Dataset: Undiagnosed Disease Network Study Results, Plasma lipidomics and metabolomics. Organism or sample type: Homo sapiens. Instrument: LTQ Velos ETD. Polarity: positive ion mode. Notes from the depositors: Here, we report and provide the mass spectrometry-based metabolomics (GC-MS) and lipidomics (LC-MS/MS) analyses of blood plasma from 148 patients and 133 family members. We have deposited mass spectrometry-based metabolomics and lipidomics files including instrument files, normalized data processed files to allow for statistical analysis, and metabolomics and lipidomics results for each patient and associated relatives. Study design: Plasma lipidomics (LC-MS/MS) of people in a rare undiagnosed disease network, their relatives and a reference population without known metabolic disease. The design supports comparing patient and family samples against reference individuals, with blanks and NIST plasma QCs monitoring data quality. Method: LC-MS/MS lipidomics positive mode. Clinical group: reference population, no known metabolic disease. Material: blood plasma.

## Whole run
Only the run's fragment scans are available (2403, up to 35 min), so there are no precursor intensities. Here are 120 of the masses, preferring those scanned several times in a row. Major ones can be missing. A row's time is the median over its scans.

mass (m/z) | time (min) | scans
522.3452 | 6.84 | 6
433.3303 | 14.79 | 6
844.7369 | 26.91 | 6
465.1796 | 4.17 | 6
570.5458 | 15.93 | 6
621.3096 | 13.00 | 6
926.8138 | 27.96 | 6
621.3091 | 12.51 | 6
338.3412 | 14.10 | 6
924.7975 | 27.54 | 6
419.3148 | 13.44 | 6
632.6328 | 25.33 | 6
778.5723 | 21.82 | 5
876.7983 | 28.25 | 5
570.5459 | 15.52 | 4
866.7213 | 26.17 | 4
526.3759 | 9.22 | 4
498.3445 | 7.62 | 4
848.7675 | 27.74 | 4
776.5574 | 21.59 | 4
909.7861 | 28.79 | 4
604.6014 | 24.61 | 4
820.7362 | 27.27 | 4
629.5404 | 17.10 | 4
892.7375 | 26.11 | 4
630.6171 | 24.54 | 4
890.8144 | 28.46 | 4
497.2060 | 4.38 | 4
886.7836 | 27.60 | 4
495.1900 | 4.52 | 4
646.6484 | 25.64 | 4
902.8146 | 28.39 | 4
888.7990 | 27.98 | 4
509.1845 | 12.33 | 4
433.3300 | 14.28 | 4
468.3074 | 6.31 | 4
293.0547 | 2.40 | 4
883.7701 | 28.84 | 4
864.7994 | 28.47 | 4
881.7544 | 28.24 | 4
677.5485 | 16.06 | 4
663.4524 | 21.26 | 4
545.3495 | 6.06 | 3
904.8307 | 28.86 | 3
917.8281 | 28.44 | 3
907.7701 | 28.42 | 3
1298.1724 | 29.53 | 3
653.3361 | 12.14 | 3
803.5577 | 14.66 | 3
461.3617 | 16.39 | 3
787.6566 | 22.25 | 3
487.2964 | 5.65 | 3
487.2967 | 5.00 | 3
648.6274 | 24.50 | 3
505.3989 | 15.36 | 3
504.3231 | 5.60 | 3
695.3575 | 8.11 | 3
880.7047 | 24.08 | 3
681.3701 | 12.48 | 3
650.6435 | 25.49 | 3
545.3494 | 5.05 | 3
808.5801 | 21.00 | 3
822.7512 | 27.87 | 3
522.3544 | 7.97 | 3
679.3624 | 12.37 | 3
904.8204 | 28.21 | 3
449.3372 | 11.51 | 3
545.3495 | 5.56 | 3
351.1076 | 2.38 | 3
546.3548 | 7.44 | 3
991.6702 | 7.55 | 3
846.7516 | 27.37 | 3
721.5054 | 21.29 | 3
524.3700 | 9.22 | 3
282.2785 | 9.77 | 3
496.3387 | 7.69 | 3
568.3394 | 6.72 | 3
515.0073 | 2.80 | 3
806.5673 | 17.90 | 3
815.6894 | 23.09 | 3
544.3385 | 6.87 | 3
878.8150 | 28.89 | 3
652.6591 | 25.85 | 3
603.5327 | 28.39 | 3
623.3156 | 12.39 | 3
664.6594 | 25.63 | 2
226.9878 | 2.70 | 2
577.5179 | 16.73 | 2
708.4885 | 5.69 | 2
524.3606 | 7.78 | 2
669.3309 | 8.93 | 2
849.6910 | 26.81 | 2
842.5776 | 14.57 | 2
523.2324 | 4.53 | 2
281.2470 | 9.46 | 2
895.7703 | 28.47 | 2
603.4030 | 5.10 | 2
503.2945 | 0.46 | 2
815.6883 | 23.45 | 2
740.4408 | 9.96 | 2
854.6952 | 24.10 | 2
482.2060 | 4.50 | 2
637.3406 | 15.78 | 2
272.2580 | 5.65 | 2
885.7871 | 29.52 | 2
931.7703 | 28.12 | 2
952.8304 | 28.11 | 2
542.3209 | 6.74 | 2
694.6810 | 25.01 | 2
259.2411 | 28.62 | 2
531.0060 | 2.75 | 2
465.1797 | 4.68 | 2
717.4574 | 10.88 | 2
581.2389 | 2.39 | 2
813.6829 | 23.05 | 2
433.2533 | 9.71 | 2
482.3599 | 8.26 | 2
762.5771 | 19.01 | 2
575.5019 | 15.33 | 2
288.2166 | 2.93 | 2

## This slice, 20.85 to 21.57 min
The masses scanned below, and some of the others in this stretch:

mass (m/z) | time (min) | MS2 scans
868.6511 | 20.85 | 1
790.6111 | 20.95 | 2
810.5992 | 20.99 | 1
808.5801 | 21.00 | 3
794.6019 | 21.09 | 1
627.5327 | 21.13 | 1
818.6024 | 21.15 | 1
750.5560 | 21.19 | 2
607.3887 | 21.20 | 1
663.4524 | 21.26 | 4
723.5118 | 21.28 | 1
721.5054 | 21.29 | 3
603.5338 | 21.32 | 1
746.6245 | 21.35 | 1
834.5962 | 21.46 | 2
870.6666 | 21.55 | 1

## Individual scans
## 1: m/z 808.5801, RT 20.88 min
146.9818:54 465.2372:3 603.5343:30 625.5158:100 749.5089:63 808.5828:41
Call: Best ion formula, uncertain: C44H84NNaO8P+. Confidence 0.64. Class: Glycerophospholipids.
Peaks:
- 808.5828 = C44H84NNaO8P+ precursor
- 749.5089 = C41H75NaO8P+ (C3H9N lost)
- 603.5343 = C39H71O4+
- 146.9818 = C2H5NaO4P+

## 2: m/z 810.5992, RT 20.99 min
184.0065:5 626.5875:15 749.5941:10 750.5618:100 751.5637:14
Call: Best ion formula, uncertain: C46H85NO8P+. This scan alone may not settle the call.

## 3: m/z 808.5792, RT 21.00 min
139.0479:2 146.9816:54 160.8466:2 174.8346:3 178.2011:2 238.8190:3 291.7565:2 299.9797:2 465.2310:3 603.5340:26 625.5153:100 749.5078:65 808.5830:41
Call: Best ion formula, uncertain: C44H84NNaO8P+. Confidence 0.64. Class: Glycerophospholipids.
Peaks:
- 808.5830 = C44H84NNaO8P+ precursor
- 749.5078 = C41H75NaO8P+ (C3H9N lost)
- 146.9816 = C2H5NaO4P+

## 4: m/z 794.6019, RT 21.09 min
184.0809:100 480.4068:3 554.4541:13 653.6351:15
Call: Best ion formula, uncertain: C46H85NO7P+. This scan alone may not settle the call.

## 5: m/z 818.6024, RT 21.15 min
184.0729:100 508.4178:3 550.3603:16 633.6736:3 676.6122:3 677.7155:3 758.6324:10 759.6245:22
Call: [M+H]+ of PC O-40:7, C48H84NO7P (rule-based lipid annotation).
Peaks:
- 184.0729 = C5H15NO4P+

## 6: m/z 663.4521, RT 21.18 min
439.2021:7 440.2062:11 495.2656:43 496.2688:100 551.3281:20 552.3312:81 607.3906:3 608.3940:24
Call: [M+H]+ of C42H63O4P, probably Tris(2,4-di-tert-butylphenyl)phosphate, CC(C)(C)c1ccc(OP(=O)(Oc2ccc(C(C)(C)C)cc2C(C)(C)C)Oc2ccc(C(C)(C)C)cc2C(C)(C)C)c(C(C)(C)C)c1.

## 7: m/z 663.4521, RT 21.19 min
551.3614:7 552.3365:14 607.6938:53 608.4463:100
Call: The ion is C42H64O4P+. This scan alone may not settle the call. Some main peaks are unassigned, so the spectrum may be mixed.

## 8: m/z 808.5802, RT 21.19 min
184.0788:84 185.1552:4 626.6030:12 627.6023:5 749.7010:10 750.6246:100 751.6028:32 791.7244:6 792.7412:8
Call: Best ion formula, uncertain: C44H84NNaO8P+. This scan alone may not settle the call.

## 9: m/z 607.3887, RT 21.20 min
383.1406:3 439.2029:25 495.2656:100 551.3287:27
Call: Ion C38H56O4P+, likely [M+H]+ of C38H55O4P; structure open. Confidence 0.88. Class: Organic phosphoric acids and derivatives.
Peaks:
- 551.3287 = C34H48O4P+ (C4H8 lost)
- 495.2656 = C30H40O4P+ (C8H16 lost)
- 439.2029 = C26H32O4P+ (C12H24 lost)
Candidates for C38H55O4P [M+H]+, with the chance of each:
- CC(C)(C)c1ccc(OP(=O)(Oc2ccc(C(C)(C)C)cc2C(C)(C)C)Oc2ccc(C(C)(C)C)cc2C(C)(C)C)cc1 (in silico), p=0.16
- (2-tert-butylphenyl) bis(2,4-ditert-butylphenyl) phosphate, CC(C)(C)c1ccc(OP(=O)(Oc2ccccc2C(C)(C)C)Oc2ccc(C(C)(C)C)cc2C(C)(C)C)c(C(C)(C)C)c1, p=0.04
- something else, p=0.80

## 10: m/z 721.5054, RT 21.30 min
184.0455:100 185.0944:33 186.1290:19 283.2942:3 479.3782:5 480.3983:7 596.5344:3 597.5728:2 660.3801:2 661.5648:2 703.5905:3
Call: Best ion formula, uncertain: C38H73O12+. This scan alone may not settle the call. Some main peaks are unassigned, so the spectrum may be mixed.

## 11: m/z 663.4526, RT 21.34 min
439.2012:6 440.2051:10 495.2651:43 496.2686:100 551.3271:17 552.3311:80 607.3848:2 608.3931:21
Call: [M+H]+ of C42H63O4P, probably Tris(2,4-di-tert-butylphenyl)phosphate, CC(C)(C)c1ccc(OP(=O)(Oc2ccc(C(C)(C)C)cc2C(C)(C)C)Oc2ccc(C(C)(C)C)cc2C(C)(C)C)c(C(C)(C)C)c1.

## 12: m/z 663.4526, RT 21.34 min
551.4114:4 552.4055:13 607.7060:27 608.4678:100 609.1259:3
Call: The ion is C42H64O4P+. This scan alone may not settle the call. Some main peaks are unassigned, so the spectrum may be mixed.

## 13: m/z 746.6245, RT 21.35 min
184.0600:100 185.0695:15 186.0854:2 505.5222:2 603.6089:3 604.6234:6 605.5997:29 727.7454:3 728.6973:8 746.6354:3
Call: Best ion formula, uncertain: C42H86N2O6P+. What was isolated is the M+1 isotope of that ion.

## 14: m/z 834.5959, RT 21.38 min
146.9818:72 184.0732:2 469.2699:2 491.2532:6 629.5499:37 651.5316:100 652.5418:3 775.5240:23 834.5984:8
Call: Best ion formula, uncertain: C46H86NNaO8P+. Confidence 0.59. Class: Glycerophospholipids.
Peaks:
- 834.5984 = C46H86NNaO8P+ precursor
- 775.5240 = C43H77NaO8P+ (C3H9N lost)
- 491.2532 = C25H41NaO6P+
- 146.9818 = C2H5NaO4P+

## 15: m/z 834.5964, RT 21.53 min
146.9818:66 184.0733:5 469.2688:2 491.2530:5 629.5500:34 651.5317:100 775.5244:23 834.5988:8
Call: Best ion formula, uncertain: C46H86NNaO8P+. Confidence 0.59. Class: Glycerophospholipids.
Peaks:
- 834.5988 = C46H86NNaO8P+ precursor
- 775.5244 = C43H77NaO8P+ (C3H9N lost)
- 629.5500 = C41H73O4+
- 491.2530 = C25H41NaO6P+
- 146.9818 = C2H5NaO4P+

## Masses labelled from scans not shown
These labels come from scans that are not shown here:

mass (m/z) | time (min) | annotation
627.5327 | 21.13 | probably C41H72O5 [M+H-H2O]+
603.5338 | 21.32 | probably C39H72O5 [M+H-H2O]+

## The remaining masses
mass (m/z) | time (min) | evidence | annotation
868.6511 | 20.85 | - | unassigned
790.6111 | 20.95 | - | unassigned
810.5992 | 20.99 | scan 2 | tentatively C46H85NO8P+
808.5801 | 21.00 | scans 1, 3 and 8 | tentatively C44H84NNaO8P+
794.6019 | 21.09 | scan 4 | tentatively C46H85NO7P+
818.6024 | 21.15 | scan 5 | PC O-40:7, C48H84NO7P [M+H]+
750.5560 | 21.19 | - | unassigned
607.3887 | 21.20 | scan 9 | probably C38H55O4P [M+H]+
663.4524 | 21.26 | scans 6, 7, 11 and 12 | likely Tris(2,4-di-tert-butylphenyl)phosphate, C42H63O4P [M+H]+, usually a lab contaminant
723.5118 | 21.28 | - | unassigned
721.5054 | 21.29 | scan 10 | tentatively C38H73O12+ (the spectrum may be mixed)
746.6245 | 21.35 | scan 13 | perhaps an isotope peak of C42H86N2O6P+
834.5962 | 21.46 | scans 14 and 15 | tentatively C46H86NNaO8P+
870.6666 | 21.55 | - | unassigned